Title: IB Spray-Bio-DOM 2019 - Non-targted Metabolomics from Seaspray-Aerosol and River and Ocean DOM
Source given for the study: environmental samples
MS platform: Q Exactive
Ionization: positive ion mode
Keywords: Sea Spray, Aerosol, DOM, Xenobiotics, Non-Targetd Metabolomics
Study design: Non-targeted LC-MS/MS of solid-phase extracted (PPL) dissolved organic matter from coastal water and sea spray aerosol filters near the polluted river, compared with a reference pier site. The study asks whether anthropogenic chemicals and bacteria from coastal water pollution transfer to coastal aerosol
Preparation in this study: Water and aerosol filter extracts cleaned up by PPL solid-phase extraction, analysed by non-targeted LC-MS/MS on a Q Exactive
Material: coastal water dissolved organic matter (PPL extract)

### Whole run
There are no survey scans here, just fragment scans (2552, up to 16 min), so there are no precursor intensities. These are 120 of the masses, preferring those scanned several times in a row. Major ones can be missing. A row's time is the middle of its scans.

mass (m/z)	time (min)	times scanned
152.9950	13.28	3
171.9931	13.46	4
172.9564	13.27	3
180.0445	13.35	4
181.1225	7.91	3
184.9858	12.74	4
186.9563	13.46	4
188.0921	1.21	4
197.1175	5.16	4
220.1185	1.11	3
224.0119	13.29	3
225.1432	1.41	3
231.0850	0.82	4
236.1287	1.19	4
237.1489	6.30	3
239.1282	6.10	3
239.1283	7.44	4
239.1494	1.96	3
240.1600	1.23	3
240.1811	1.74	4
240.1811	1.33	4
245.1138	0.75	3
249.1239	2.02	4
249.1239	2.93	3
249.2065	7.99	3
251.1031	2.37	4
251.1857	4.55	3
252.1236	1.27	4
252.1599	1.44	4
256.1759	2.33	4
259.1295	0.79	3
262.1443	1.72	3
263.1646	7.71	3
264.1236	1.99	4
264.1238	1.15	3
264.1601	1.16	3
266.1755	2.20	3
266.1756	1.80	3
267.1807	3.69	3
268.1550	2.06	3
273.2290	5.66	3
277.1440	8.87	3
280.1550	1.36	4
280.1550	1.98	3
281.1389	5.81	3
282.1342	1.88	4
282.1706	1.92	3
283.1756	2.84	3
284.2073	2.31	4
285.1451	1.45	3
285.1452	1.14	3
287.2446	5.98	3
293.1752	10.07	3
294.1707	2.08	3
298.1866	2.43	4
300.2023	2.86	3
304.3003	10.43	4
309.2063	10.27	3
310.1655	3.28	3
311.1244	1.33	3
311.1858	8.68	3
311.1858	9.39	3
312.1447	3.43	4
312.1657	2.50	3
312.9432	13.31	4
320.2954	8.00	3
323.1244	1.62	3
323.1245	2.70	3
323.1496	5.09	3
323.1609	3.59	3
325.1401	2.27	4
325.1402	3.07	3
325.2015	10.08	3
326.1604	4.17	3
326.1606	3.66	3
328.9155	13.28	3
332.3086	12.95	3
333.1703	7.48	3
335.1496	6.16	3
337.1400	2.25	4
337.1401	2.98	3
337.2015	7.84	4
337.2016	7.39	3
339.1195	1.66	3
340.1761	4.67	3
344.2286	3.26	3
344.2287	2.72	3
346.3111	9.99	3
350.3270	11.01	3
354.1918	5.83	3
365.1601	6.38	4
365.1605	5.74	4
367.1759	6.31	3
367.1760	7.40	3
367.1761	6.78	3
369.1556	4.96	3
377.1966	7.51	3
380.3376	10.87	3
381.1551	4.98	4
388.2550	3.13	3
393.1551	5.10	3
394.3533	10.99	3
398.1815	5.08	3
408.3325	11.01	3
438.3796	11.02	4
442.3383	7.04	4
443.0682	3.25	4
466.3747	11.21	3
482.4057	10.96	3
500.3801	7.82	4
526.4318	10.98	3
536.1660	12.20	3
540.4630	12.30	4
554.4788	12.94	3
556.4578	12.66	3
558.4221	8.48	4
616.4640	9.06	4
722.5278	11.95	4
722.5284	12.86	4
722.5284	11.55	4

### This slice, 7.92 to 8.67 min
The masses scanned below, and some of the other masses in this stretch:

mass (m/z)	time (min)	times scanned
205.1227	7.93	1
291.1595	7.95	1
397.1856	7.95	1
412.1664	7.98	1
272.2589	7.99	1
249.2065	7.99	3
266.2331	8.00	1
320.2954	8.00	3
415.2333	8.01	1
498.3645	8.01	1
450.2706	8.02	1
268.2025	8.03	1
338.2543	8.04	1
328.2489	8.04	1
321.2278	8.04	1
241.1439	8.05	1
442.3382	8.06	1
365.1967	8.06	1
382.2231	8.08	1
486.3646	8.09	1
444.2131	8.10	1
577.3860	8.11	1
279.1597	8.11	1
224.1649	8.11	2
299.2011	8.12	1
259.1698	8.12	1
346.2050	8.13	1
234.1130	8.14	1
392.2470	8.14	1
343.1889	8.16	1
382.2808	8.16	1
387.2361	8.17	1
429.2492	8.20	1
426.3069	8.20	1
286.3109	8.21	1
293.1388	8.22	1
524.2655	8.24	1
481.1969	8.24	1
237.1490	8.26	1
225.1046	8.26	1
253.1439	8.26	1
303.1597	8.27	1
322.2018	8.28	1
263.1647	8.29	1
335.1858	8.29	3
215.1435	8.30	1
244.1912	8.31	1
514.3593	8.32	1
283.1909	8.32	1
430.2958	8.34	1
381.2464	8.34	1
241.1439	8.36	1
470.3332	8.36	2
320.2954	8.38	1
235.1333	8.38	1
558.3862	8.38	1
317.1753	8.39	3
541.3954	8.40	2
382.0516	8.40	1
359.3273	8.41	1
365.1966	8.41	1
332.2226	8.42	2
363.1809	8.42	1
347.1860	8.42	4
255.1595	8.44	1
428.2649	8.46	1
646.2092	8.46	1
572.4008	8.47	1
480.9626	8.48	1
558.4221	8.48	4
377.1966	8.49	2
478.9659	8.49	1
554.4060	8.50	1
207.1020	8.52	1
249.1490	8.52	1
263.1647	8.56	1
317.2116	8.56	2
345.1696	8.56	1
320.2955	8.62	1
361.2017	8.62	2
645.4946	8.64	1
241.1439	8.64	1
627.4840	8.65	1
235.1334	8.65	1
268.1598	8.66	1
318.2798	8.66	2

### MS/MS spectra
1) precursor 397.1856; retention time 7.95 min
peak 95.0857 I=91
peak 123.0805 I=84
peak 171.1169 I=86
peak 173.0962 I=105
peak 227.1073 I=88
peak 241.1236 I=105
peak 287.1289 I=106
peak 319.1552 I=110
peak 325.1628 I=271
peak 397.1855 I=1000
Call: Tentative composition C20H29O8+. This ion alone may not settle the call. Confidence 0.80.
Peak assignments: m/z 95.0857 C7H11+; m/z 123.0805 C8H11O+; m/z 171.1169 C13H15+; m/z 173.0962 C12H13O+; m/z 287.1289 C17H19O4+; m/z 319.1552 C18H23O5+ (loss of C2H6O3); m/z 397.1855 C20H29O8+ precursor

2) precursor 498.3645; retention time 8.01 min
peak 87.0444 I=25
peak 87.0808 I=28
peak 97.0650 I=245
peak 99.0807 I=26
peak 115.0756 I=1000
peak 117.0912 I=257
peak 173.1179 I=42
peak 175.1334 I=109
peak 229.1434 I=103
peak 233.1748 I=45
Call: Likely formula C24H48O9 ([M+NH4]+, ion C24H52NO9+). Confidence 0.89.
Peak assignments: m/z 97.0650 C6H9O+; m/z 115.0756 C6H11O2+; m/z 117.0912 C6H13O2+; m/z 173.1179 C9H17O3+; m/z 175.1334 C9H19O3+; m/z 229.1434 C12H21O4+; m/z 233.1748 C12H25O4+

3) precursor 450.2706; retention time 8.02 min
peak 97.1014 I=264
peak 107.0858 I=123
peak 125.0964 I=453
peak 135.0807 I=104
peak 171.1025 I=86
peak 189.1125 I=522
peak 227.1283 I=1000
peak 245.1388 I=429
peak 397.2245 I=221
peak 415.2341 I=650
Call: Tentative composition C21H40NO9+.
Peak assignments: m/z 97.1014 C7H13+; m/z 107.0858 C8H11+; m/z 125.0964 C8H13O+; m/z 135.0807 C9H11O+; m/z 171.1025 C9H15O3+; m/z 189.1125 C9H17O4+; m/z 227.1283 C12H19O4+; m/z 245.1388 C12H21O5+; m/z 415.2341 C21H35O8+ (loss of H2O + NH3)

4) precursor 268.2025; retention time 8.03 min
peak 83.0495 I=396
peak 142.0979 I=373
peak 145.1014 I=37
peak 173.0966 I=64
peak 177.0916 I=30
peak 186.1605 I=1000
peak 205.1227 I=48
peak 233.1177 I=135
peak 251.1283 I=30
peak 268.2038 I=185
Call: Tentative composition C14H26N3O2+. Confidence 0.88.
Peak assignments: m/z 83.0495 C5H7O+ (loss of C9H19N3O); m/z 142.0979 C6H12N3O+ (loss of C8H14O); m/z 186.1605 C9H20N3O+ (loss of C5H6O); m/z 268.2038 C14H26N3O2+ precursor

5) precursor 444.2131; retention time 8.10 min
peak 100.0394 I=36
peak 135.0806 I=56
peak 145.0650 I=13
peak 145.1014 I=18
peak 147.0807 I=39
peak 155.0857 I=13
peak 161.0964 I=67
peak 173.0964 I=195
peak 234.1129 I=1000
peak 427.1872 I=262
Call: [M+NH4]+ of C23H26N2O6, probably CC(C)(c1ccc(OCC2CNC(=O)O2)cc1)c1ccc(OCC2CNC(=O)O2)cc1. Confidence 0.73.
Ranked candidates for C23H26N2O6 [M+NH4]+: 0.73 CC(C)(c1ccc(OCC2CNC(=O)O2)cc1)c1ccc(OCC2CNC(=O)O2)cc1; 0.27 not listed
Peak assignments: m/z 135.0806 C9H11O+; m/z 161.0964 C11H13O+; m/z 173.0964 C12H13O+; m/z 234.1129 C13H16NO3+; m/z 427.1872 C23H27N2O6+ (loss of NH3)

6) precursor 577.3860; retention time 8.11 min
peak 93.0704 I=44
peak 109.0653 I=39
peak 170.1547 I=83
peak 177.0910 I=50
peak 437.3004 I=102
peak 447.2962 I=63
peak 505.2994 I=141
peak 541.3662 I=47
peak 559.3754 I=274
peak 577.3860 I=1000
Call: Tentative composition C32H53N2O7+. Confidence 0.88.
Peak assignments: m/z 93.0704 C7H9+; m/z 109.0653 C7H9O+; m/z 170.1547 C10H20NO+; m/z 177.0910 C11H13O2+; m/z 541.3662 C32H49N2O5+ (loss of 2 H2O); m/z 559.3754 C32H51N2O6+ (loss of H2O); m/z 577.3860 C32H53N2O7+ precursor

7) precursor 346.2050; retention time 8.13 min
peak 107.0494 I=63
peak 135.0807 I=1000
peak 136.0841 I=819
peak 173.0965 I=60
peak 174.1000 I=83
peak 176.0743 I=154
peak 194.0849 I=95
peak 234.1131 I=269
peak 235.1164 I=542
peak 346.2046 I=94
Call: Tentative composition C17H32NO4S+. This scan alone may not settle the call. Confidence 0.85.
Peak assignments: m/z 107.0494 C7H7O+; m/z 135.0807 C9H11O+; m/z 173.0965 C12H13O+; m/z 176.0743 C7H14NO2S+ (loss of C10H18O2); m/z 194.0849 C7H16NO3S+ (loss of C10H16O); m/z 235.1164 C14H19OS+; m/z 346.2046 C17H32NO4S+ precursor

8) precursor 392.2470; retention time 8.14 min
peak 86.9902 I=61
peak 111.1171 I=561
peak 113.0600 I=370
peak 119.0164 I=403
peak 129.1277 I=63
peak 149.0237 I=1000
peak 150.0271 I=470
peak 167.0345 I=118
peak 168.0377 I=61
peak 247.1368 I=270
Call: Tentative composition C19H38NO5S+. Confidence 0.56.
Peak assignments: m/z 86.9902 C3H3OS+; m/z 111.1171 C8H15+; m/z 113.0600 C6H9O2+; m/z 119.0164 C4H7O2S+; m/z 129.1277 C8H17O+; m/z 149.0237 C8H5O3+; m/z 167.0345 C8H7O4+; m/z 247.1368 C12H23O3S+ (loss of C7H15NO2)

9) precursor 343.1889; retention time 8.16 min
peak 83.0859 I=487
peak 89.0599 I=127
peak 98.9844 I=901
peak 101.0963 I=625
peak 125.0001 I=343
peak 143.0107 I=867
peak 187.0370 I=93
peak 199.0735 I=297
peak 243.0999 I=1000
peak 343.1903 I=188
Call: Tentatively bis(2-butoxyethyl) 2-hydroxyethyl phosphate, CCCCOCCOP(=O)(OCCO)OCCOCCCC (C14H31O7P, [M+H]+). Confidence 0.62.
Ranked candidates for C14H31O7P [M+H]+: 0.62 bis(2-butoxyethyl) 2-hydroxyethyl phosphate, CCCCOCCOP(=O)(OCCO)OCCOCCCC; 0.05 CCCCOCCOCCOP(=O)(O)OCCOCCCC (in silico); 0.33 not listed
Peak assignments: m/z 83.0859 C6H11+; m/z 89.0599 C4H9O2+; m/z 98.9844 H4O4P+; m/z 101.0963 C6H13O+; m/z 125.0001 C2H6O4P+; m/z 143.0107 C2H8O5P+; m/z 187.0370 C4H12O6P+ (loss of C10H20O); m/z 199.0735 C6H16O5P+ (loss of C8H16O2); m/z 243.0999 C8H20O6P+ (loss of C6H12O); m/z 343.1903 C14H32O7P+ precursor

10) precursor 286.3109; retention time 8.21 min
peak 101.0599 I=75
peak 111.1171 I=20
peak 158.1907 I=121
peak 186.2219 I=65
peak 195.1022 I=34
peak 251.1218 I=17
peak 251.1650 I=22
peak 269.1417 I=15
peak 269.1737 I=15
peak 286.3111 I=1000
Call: Tentative composition C18H40NO+. This spectrum alone may not be enough to confirm it.

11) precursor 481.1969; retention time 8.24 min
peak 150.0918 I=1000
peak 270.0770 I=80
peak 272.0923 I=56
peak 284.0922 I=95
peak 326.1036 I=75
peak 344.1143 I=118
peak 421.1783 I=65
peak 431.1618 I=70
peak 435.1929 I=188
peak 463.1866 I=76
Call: Likely formula C26H28N2O7 ([M+H]+, ion C26H29N2O7+). Confidence 0.86.
Peak assignments: m/z 150.0918 C9H12NO+; m/z 270.0770 C15H12NO4+; m/z 272.0923 C15H14NO4+; m/z 284.0922 C16H14NO4+ (loss of C10H15NO3); m/z 326.1036 C18H16NO5+ (loss of C8H13NO2); m/z 344.1143 C18H18NO6+ (loss of C8H11NO); m/z 431.1618 C25H23N2O5+; m/z 435.1929 C25H27N2O5+ (loss of CH2O2); m/z 463.1866 C26H27N2O6+ (loss of H2O)

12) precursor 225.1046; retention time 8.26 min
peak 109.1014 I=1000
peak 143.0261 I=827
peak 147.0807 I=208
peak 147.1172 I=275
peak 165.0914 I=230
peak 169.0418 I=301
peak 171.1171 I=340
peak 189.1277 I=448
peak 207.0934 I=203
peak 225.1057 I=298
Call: Likely formula C13H17ClO ([M+H]+, ion C13H18ClO+). Confidence 0.79.
Peak assignments: m/z 109.1014 C8H13+ (loss of C5H5ClO); m/z 143.0261 C7H8ClO+ (loss of C6H10); m/z 147.0807 C10H11O+ (loss of C3H7Cl); m/z 147.1172 C11H15+ (loss of C2H3ClO); m/z 169.0418 C9H10ClO+ (loss of C4H8); m/z 171.1171 C13H15+; m/z 189.1277 C13H17O+ (loss of HCl); m/z 207.0934 C13H16Cl+ (loss of H2O); m/z 225.1057 C13H18ClO+ precursor

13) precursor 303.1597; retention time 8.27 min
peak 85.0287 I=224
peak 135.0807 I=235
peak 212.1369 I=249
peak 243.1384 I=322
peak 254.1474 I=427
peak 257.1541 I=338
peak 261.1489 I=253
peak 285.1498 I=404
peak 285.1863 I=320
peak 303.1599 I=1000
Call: The ion is C18H23O4+. Confidence 0.96.
Peak assignments: m/z 85.0287 C4H5O2+; m/z 135.0807 C9H11O+ (loss of C9H12O3); m/z 243.1384 C16H19O2+ (loss of C2H4O2); m/z 257.1541 C17H21O2+ (loss of CH2O2); m/z 261.1489 C16H21O3+ (loss of C2H2O); m/z 285.1498 C18H21O3+ (loss of H2O); m/z 303.1599 C18H23O4+ precursor

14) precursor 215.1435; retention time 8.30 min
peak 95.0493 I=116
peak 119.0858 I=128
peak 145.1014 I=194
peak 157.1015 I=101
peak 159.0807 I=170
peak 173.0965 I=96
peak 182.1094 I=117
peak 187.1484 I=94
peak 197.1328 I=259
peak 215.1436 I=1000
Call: The ion is C15H19O+. Confidence 1.00.
Peak assignments: m/z 95.0493 C6H7O+ (loss of C9H12); m/z 119.0858 C9H11+ (loss of C6H8O); m/z 145.1014 C11H13+ (loss of C4H6O); m/z 157.1015 C12H13+ (loss of C3H6O); m/z 159.0807 C11H11O+ (loss of C4H8); m/z 173.0965 C12H13O+ (loss of C3H6); m/z 182.1094 C14H14+•; m/z 187.1484 C14H19+ (loss of CO); m/z 197.1328 C15H17+ (loss of H2O); m/z 215.1436 C15H19O+ precursor

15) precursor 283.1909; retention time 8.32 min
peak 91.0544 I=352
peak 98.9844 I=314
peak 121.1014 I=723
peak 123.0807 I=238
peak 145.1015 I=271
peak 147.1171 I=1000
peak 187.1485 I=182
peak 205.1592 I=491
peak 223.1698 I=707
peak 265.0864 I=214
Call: Likely formula C16H26O4 ([M+H]+, ion C16H27O4+). Confidence 0.88.
Peak assignments: m/z 91.0544 C7H7+ (loss of C9H20O4); m/z 121.1014 C9H13+ (loss of C7H14O4); m/z 123.0807 C8H11O+ (loss of C8H16O3); m/z 145.1015 C11H13+; m/z 147.1171 C11H15+ (loss of C5H12O4); m/z 187.1485 C14H19+; m/z 205.1592 C14H21O+ (loss of C2H6O3); m/z 223.1698 C14H23O2+ (loss of C2H4O2)

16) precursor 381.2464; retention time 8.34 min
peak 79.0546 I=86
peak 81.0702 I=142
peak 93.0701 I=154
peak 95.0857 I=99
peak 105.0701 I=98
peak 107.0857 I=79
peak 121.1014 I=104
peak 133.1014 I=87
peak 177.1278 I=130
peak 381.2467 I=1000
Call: Tentative formulas, best first: C22H37O3S+ 0.56. Assuming C22H37O3S+: assigned product ions: 177.1278 C12H17O+, 133.1014 C10H13+, 121.1014 C9H13+, 107.0857 C8H11+, 105.0701 C8H9+, 95.0857 C7H11+, 93.0701 C7H9+, 81.0702 C6H9+, 79.0546 C6H7+.

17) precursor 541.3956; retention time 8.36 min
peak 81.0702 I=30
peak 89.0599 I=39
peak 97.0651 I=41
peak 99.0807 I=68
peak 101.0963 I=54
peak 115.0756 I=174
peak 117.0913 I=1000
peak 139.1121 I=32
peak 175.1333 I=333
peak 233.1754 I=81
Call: Tentatively PPG (9), CC(O)COC(C)COC(C)COC(C)COC(C)COC(C)COC(C)COC(C)COC(C)CO (C27H56O10, [M+H]+). Confidence 0.67.
Ranked candidates for C27H56O10 [M+H]+: 0.67 PPG (9), CC(O)COC(C)COC(C)COC(C)COC(C)COC(C)COC(C)COC(C)COC(C)CO; 0.33 not listed
Peak assignments: m/z 97.0651 C6H9O+; m/z 99.0807 C6H11O+; m/z 101.0963 C6H13O+; m/z 115.0756 C6H11O2+; m/z 117.0913 C6H13O2+; m/z 175.1333 C9H19O3+; m/z 233.1754 C12H25O4+

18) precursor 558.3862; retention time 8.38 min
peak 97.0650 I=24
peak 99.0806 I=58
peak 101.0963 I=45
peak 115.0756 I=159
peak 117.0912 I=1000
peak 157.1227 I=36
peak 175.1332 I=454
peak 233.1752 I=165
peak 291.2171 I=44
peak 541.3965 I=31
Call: Tentative composition C26H56NO11+. Confidence 0.55.
Peak assignments: m/z 99.0806 C6H11O+; m/z 101.0963 C6H13O+; m/z 115.0756 C6H11O2+; m/z 117.0912 C6H13O2+; m/z 175.1332 C9H19O3+; m/z 233.1752 C12H25O4+; m/z 291.2171 C15H31O5+

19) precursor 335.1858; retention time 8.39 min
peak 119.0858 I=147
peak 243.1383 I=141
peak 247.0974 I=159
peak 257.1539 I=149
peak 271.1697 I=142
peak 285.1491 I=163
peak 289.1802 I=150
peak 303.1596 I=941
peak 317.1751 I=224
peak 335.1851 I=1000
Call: The ion is C19H27O5+. Confidence 1.00.
Peak assignments: m/z 119.0858 C9H11+; m/z 243.1383 C16H19O2+ (loss of C3H8O3); m/z 247.0974 C14H15O4+ (loss of C5H12O); m/z 257.1539 C17H21O2+ (loss of C2H6O3); m/z 271.1697 C18H23O2+ (loss of CH2O2 + H2O); m/z 285.1491 C18H21O3+; m/z 289.1802 C18H25O3+ (loss of CH2O2); m/z 303.1596 C18H23O4+ (loss of CH4O); m/z 317.1751 C19H25O4+ (loss of H2O); m/z 335.1851 C19H27O5+ precursor

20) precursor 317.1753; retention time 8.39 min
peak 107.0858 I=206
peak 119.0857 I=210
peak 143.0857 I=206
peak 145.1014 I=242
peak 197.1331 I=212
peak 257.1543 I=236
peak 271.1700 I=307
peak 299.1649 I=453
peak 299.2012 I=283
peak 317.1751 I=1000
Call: The ion is C19H25O4+. Confidence 0.99.
Peak assignments: m/z 107.0858 C8H11+; m/z 119.0857 C9H11+ (loss of C10H14O4); m/z 143.0857 C11H11+ (loss of C8H14O4); m/z 145.1014 C11H13+ (loss of C8H12O4); m/z 197.1331 C15H17+ (loss of C4H8O4); m/z 257.1543 C17H21O2+ (loss of C2H4O2); m/z 271.1700 C18H23O2+ (loss of CH2O2); m/z 299.1649 C19H23O3+ (loss of H2O); m/z 317.1751 C19H25O4+ precursor

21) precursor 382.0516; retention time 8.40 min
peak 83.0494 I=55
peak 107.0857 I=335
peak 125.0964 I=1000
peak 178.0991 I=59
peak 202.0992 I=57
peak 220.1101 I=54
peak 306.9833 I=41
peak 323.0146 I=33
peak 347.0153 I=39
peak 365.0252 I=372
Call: Precursor loses NH3 to 365.0252. Fragments with one fitting formula: 125.0964 C8H13O+, 107.0857 C8H11+, 83.0494 C5H7O+. Tentative formulas, best first: C17H17ClNO5S+ 0.08.

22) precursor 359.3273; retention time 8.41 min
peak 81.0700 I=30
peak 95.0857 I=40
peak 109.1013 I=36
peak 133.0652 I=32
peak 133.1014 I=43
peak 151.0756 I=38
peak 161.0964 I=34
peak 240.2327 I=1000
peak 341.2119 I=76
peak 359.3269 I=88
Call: [M]+ of C20H43N2O3; a weak lead is CCCCCCCCCCCC(=O)NCCC[N+](C)(C)CC(O)CO or something close to it. Confidence 0.52.
Peak assignments: m/z 95.0857 C7H11+; m/z 133.1014 C10H13+; m/z 240.2327 C15H30NO+ (loss of C5H13NO2); m/z 359.3269 C20H43N2O3+ precursor

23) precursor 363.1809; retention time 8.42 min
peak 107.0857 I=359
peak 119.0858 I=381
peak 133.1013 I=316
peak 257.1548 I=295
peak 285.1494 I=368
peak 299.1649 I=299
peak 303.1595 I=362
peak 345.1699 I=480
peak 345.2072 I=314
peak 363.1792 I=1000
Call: Likely formula C20H26O6 ([M+H]+, ion C20H27O6+). Confidence 0.85.
Peak assignments: m/z 107.0857 C8H11+; m/z 119.0858 C9H11+; m/z 133.1013 C10H13+; m/z 257.1548 C17H21O2+ (loss of C3H6O4); m/z 285.1494 C18H21O3+ (loss of C2H6O3); m/z 299.1649 C19H23O3+ (loss of CH2O2 + H2O); m/z 303.1595 C18H23O4+ (loss of C2H4O2); m/z 345.1699 C20H25O5+ (loss of H2O); m/z 363.1792 C20H27O6+ precursor

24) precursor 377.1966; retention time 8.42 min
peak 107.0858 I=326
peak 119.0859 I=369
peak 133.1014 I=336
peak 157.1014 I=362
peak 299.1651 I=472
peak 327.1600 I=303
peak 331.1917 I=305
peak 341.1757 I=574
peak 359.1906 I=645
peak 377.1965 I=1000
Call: Likely formula C21H28O6 ([M+H]+, ion C21H29O6+). Confidence 0.91.
Peak assignments: m/z 107.0858 C8H11+; m/z 119.0859 C9H11+; m/z 133.1014 C10H13+; m/z 157.1014 C12H13+; m/z 299.1651 C19H23O3+ (loss of C2H6O3); m/z 327.1600 C20H23O4+; m/z 331.1917 C20H27O4+ (loss of CH2O2); m/z 341.1757 C21H25O4+ (loss of 2 H2O); m/z 377.1965 C21H29O6+ precursor

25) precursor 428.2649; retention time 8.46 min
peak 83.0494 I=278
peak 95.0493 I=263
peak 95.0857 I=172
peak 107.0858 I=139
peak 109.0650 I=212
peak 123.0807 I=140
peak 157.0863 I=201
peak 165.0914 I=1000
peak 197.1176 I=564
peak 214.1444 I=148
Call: The ion is C22H38NO7+. Confidence 1.00.
Peak assignments: m/z 83.0494 C5H7O+; m/z 95.0493 C6H7O+; m/z 95.0857 C7H11+; m/z 107.0858 C8H11+; m/z 109.0650 C7H9O+; m/z 123.0807 C8H11O+; m/z 157.0863 C8H13O3+; m/z 165.0914 C10H13O2+; m/z 197.1176 C11H17O3+; m/z 214.1444 C11H20NO3+

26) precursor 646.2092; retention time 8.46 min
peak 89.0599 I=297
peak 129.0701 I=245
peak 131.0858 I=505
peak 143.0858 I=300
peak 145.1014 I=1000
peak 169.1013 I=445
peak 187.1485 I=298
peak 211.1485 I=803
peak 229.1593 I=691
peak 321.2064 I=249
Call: Fragments with one fitting formula: 169.1013 C13H13+, 145.1014 C11H13+, 143.0858 C11H11+, 131.0858 C10H11+, 129.0701 C10H9+, 89.0599 C4H9O2+. Tentative formulas, best first: C38H32NO9+ 0.18.

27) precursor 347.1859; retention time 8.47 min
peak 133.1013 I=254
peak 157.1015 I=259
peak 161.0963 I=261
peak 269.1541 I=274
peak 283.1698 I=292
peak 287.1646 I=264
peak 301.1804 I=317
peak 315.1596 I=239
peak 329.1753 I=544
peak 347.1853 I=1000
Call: The ion is C20H27O5+. Confidence 0.99.
Peak assignments: m/z 133.1013 C10H13+; m/z 157.1015 C12H13+ (loss of C8H14O5); m/z 161.0963 C11H13O+ (loss of C9H14O4); m/z 269.1541 C18H21O2+ (loss of C2H6O3); m/z 283.1698 C19H23O2+ (loss of CH2O2 + H2O); m/z 287.1646 C18H23O3+ (loss of C2H4O2); m/z 301.1804 C19H25O3+ (loss of CH2O2); m/z 315.1596 C19H23O4+ (loss of CH4O); m/z 329.1753 C20H25O4+ (loss of H2O); m/z 347.1853 C20H27O5+ precursor

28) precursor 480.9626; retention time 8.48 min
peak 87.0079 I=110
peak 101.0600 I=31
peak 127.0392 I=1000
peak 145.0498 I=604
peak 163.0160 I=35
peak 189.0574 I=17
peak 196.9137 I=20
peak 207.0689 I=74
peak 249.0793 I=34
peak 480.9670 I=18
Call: Fragments with one fitting formula: 145.0498 C6H9O4+, 127.0392 C6H7O3+, 87.0079 C3H3O3+.

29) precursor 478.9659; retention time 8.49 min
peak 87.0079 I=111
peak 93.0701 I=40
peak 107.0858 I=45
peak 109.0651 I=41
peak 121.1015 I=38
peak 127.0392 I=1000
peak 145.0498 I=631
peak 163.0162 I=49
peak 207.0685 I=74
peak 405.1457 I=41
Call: Fragments with one fitting formula: 145.0498 C6H9O4+, 127.0392 C6H7O3+, 87.0079 C3H3O3+.

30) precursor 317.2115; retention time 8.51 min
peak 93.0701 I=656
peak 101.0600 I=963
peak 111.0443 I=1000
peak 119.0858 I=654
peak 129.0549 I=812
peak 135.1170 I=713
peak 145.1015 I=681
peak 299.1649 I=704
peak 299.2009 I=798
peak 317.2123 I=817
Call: The ion is C20H29O3+. Confidence 0.99.
Peak assignments: m/z 93.0701 C7H9+; m/z 101.0600 C5H9O2+; m/z 111.0443 C6H7O2+; m/z 119.0858 C9H11+ (loss of C11H18O3); m/z 129.0549 C6H9O3+ (loss of C14H20); m/z 135.1170 C10H15+ (loss of C10H14O3); m/z 145.1015 C11H13+ (loss of C9H16O3); m/z 299.2009 C20H27O2+ (loss of H2O); m/z 317.2123 C20H29O3+ precursor

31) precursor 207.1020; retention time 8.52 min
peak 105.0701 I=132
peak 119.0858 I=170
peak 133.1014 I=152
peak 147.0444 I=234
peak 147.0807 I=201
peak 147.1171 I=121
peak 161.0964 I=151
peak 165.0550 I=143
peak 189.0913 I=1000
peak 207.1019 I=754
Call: The ion is C12H15O3+. Confidence 0.99.
Peak assignments: m/z 105.0701 C8H9+ (loss of C4H6O3); m/z 119.0858 C9H11+ (loss of C3H4O3); m/z 133.1014 C10H13+ (loss of C2H2O3); m/z 147.0444 C9H7O2+ (loss of C3H8O); m/z 147.0807 C10H11O+ (loss of C2H4O2); m/z 161.0964 C11H13O+ (loss of CH2O2); m/z 165.0550 C9H9O3+ (loss of C3H6); m/z 189.0913 C12H13O2+ (loss of H2O); m/z 207.1019 C12H15O3+ precursor

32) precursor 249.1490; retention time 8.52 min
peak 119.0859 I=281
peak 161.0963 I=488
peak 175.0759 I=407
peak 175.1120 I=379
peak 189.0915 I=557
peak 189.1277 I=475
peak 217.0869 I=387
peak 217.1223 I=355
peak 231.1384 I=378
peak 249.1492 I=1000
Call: The ion is C15H21O3+. Confidence 1.00.
Peak assignments: m/z 119.0859 C9H11+ (loss of C6H10O3); m/z 161.0963 C11H13O+ (loss of C4H8O2); m/z 175.0759 C11H11O2+ (loss of C4H10O); m/z 175.1120 C12H15O+ (loss of C3H6O2); m/z 189.0915 C12H13O2+ (loss of C3H8O); m/z 189.1277 C13H17O+ (loss of C2H4O2); m/z 217.1223 C14H17O2+ (loss of CH4O); m/z 231.1384 C15H19O2+ (loss of H2O); m/z 249.1492 C15H21O3+ precursor

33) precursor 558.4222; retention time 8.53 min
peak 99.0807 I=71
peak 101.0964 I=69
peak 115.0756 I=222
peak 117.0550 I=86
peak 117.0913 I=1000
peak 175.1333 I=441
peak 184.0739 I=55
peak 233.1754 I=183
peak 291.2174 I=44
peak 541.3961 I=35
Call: Comes out with scan 17, and together they fit one molecule, C27H56O10, as [M+H]+ there and [M+NH4]+ here. Tentatively PPG (9), CC(O)COC(C)COC(C)COC(C)COC(C)COC(C)COC(C)COC(C)COC(C)CO (C27H56O10, [M+NH4]+). Confidence 0.67.
Ranked candidates for C27H56O10 [M+NH4]+: 0.67 PPG (9), CC(O)COC(C)COC(C)COC(C)COC(C)COC(C)COC(C)COC(C)COC(C)CO; 0.33 not listed
Peak assignments: m/z 99.0807 C6H11O+; m/z 101.0964 C6H13O+; m/z 115.0756 C6H11O2+; m/z 117.0550 C5H9O3+; m/z 117.0913 C6H13O2+; m/z 175.1333 C9H19O3+; m/z 233.1754 C12H25O4+; m/z 291.2174 C15H31O5+

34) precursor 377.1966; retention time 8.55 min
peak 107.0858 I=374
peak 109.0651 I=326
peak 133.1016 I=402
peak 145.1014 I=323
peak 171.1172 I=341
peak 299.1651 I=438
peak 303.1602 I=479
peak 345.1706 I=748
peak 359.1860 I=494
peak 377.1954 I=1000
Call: Likely formula C21H28O6 ([M+H]+, ion C21H29O6+). Confidence 0.76. Likely class: Prenol lipids.
Peak assignments: m/z 107.0858 C8H11+; m/z 109.0651 C7H9O+; m/z 133.1016 C10H13+; m/z 145.1014 C11H13+; m/z 171.1172 C13H15+; m/z 299.1651 C19H23O3+ (loss of C2H6O3); m/z 303.1602 C18H23O4+ (loss of C3H6O2); m/z 345.1706 C20H25O5+ (loss of CH4O); m/z 359.1860 C21H27O5+ (loss of H2O); m/z 377.1954 C21H29O6+ precursor

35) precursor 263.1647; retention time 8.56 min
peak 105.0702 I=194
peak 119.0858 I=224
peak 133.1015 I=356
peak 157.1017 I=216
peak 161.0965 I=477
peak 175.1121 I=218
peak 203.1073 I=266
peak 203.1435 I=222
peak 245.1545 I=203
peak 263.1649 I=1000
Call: The ion is C16H23O3+. Confidence 1.00.
Peak assignments: m/z 105.0702 C8H9+ (loss of C8H14O3); m/z 119.0858 C9H11+ (loss of C7H12O3); m/z 133.1015 C10H13+ (loss of C6H10O3); m/z 157.1017 C12H13+ (loss of C4H10O3); m/z 161.0965 C11H13O+ (loss of C5H10O2); m/z 175.1121 C12H15O+ (loss of C4H8O2); m/z 203.1073 C13H15O2+ (loss of C3H8O); m/z 203.1435 C14H19O+ (loss of C2H4O2); m/z 245.1545 C16H21O2+ (loss of H2O); m/z 263.1649 C16H23O3+ precursor

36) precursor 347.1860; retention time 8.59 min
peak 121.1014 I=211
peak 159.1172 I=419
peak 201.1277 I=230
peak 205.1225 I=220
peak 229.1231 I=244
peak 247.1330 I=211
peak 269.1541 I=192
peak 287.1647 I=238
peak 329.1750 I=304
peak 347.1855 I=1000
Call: The ion is C20H27O5+. Confidence 1.00.
Peak assignments: m/z 121.1014 C9H13+; m/z 159.1172 C12H15+ (loss of C8H12O5); m/z 201.1277 C14H17O+ (loss of C6H10O4); m/z 205.1225 C13H17O2+ (loss of C7H10O3); m/z 229.1231 C15H17O2+ (loss of C5H10O3); m/z 247.1330 C15H19O3+ (loss of C5H8O2); m/z 269.1541 C18H21O2+ (loss of C2H6O3); m/z 287.1647 C18H23O3+ (loss of C2H4O2); m/z 329.1750 C20H25O4+ (loss of H2O); m/z 347.1855 C20H27O5+ precursor

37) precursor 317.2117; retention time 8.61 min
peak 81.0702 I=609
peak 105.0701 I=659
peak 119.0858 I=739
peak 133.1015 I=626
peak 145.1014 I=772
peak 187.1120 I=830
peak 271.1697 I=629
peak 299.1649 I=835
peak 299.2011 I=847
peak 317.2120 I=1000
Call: The ion is C20H29O3+. Confidence 1.00.
Peak assignments: m/z 81.0702 C6H9+; m/z 105.0701 C8H9+; m/z 119.0858 C9H11+ (loss of C11H18O3); m/z 133.1015 C10H13+ (loss of C10H16O3); m/z 145.1014 C11H13+ (loss of C9H16O3); m/z 187.1120 C13H15O+ (loss of C7H14O2); m/z 271.1697 C18H23O2+ (loss of C2H6O); m/z 299.2011 C20H27O2+ (loss of H2O); m/z 317.2120 C20H29O3+ precursor

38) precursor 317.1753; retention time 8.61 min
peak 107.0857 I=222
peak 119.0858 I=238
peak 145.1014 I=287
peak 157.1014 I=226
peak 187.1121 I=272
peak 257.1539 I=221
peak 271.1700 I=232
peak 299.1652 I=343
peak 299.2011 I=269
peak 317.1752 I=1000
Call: The ion is C19H25O4+. Confidence 0.99.
Peak assignments: m/z 107.0857 C8H11+; m/z 119.0858 C9H11+ (loss of C10H14O4); m/z 145.1014 C11H13+ (loss of C8H12O4); m/z 157.1014 C12H13+ (loss of C7H12O4); m/z 187.1121 C13H15O+ (loss of C6H10O3); m/z 257.1539 C17H21O2+ (loss of C2H4O2); m/z 271.1700 C18H23O2+ (loss of CH2O2); m/z 299.1652 C19H23O3+ (loss of H2O); m/z 317.1752 C19H25O4+ precursor

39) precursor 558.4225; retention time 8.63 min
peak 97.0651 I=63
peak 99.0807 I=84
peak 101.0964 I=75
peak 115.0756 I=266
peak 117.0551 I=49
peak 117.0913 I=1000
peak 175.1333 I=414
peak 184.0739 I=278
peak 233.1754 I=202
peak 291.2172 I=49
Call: This mass peaks at the same time as that of scan 17, and the two masses fit one molecule, C27H56O10, as [M+H]+ there and [M+NH4]+ here. Tentatively PPG (9), CC(O)COC(C)COC(C)COC(C)COC(C)COC(C)COC(C)COC(C)COC(C)CO (C27H56O10, [M+NH4]+). Confidence 0.64.
Ranked candidates for C27H56O10 [M+NH4]+: 0.64 PPG (9), CC(O)COC(C)COC(C)COC(C)COC(C)COC(C)COC(C)COC(C)COC(C)CO; 0.36 not listed
Peak assignments: m/z 97.0651 C6H9O+; m/z 99.0807 C6H11O+; m/z 101.0964 C6H13O+; m/z 115.0756 C6H11O2+; m/z 117.0551 C5H9O3+; m/z 117.0913 C6H13O2+; m/z 175.1333 C9H19O3+; m/z 233.1754 C12H25O4+; m/z 291.2172 C15H31O5+

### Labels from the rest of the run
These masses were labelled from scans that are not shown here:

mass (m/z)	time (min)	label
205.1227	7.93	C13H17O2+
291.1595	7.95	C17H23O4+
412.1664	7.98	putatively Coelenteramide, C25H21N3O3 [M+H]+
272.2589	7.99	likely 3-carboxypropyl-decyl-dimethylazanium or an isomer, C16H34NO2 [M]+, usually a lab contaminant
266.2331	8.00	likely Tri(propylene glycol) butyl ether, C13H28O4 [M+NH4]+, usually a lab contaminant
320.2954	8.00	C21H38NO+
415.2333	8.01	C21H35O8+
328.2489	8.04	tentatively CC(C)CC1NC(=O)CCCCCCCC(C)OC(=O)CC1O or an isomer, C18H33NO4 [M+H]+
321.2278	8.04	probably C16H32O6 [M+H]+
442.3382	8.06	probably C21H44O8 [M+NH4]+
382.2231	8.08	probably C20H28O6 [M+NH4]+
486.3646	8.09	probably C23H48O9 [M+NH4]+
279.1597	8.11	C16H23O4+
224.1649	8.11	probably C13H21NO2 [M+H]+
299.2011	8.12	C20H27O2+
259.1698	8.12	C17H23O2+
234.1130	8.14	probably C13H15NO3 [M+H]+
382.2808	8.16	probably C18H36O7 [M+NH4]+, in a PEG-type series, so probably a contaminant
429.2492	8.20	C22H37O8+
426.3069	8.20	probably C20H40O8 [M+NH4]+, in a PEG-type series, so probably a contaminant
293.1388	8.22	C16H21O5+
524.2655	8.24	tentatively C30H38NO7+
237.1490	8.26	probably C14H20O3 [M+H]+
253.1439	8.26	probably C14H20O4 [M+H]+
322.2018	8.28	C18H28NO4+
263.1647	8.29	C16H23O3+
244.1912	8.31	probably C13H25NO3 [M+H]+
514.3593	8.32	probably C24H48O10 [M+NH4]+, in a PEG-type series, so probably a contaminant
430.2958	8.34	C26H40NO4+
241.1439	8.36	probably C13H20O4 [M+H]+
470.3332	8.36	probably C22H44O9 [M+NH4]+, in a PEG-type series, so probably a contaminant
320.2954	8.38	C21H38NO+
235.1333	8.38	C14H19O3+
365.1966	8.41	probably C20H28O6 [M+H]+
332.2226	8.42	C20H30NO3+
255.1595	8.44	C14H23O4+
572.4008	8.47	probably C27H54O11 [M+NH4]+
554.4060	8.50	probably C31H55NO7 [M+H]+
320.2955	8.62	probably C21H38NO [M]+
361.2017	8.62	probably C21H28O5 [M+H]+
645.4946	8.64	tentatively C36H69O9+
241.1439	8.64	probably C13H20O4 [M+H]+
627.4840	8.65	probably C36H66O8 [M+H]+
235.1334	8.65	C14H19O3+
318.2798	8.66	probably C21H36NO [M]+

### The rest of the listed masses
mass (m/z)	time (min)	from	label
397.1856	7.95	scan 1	tentatively C20H29O8+
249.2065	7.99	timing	probably [M+H]+ of the molecule that gives 266.2331 (likely Tri(propylene glycol) butyl ether), usually a lab contaminant
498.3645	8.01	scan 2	probably C24H48O9 [M+NH4]+
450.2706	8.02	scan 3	tentatively C21H40NO9+
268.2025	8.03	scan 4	tentatively C14H26N3O2+
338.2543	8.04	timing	probably [M+NH4]+ of the molecule that gives 321.2278 (C16H32O6)
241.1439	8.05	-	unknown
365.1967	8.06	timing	probably [M+H]+ of the molecule that gives 382.2231 (C20H28O6)
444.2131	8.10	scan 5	likely CC(C)(c1ccc(OCC2CNC(=O)O2)cc1)c1ccc(OCC2CNC(=O)O2)cc1, C23H26N2O6 [M+NH4]+, usually a lab contaminant
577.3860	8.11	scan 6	tentatively C32H53N2O7+
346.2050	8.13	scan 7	tentatively C17H32NO4S+
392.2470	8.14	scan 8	tentatively C19H38NO5S+
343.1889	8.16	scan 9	tentatively bis(2-butoxyethyl) 2-hydroxyethyl phosphate, C14H31O7P [M+H]+, usually a lab contaminant
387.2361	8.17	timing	probably [M+Na]+ of the molecule that gives 382.2808 (C18H36O7), in a PEG-type series, so probably a contaminant
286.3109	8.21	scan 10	tentatively C18H40NO+
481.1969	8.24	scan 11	probably C26H28N2O7 [M+H]+
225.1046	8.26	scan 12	probably C13H17ClO [M+H]+
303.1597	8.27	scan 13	C18H23O4+
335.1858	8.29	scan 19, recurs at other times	C19H27O5+ (perhaps background, or a peak's tail)
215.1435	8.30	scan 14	C15H19O+
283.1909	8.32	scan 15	probably C16H26O4 [M+H]+
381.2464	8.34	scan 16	unknown
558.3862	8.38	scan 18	tentatively C26H56NO11+, in a PEG-type series, so probably a contaminant
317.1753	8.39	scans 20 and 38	C19H25O4+
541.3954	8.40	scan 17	tentatively PPG (9), C27H56O10 [M+H]+, usually a lab contaminant
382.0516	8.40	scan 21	unknown
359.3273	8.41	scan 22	tentatively CCCCCCCCCCCC(=O)NCCC[N+](C)(C)CC(O)CO or an isomer, C20H43N2O3 [M]+, usually a lab contaminant
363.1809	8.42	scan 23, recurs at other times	probably C20H26O6 [M+H]+ (perhaps background, or a peak's tail)
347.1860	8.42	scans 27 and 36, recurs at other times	C20H27O5+ (perhaps background, or a peak's tail)
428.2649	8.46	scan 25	C22H38NO7+
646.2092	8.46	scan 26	unknown
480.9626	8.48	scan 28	unknown
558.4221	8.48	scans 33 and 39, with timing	probably [M+NH4]+ of the molecule that gives 541.3954 (tentatively PPG (9)), usually a lab contaminant
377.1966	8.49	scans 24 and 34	probably C21H28O6 [M+H]+
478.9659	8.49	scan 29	unknown
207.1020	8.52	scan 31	C12H15O3+
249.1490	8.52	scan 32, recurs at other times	C15H21O3+ (perhaps background, or a peak's tail)
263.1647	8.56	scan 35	C16H23O3+
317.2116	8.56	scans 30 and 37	C20H29O3+
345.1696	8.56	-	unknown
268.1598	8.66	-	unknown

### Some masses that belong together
- At 8.00 min, 2 masses probably come from one molecule, likely Tri(propylene glycol) butyl ether (C13H28O4), usually a lab contaminant: 266.2331 [M+NH4]+ and 249.2065 [M+H]+.
- At 8.04 min, 2 masses probably come from one molecule, C16H32O6: 321.2278 [M+H]+ and 338.2543 [M+NH4]+.
- At 8.08 min, 2 masses probably come from one molecule, C20H28O6: 382.2231 [M+NH4]+ and 365.1967 [M+H]+.
- At 8.16 min, 2 masses probably come from one molecule, C18H36O7, in a PEG-type series, so probably a contaminant: 382.2808 [M+NH4]+ and 387.2361 [M+Na]+.
- At 8.40 min, 2 masses probably come from one molecule, tentatively PPG (9) (C27H56O10), usually a lab contaminant: 541.3954 [M+H]+ and 558.4221 [M+NH4]+.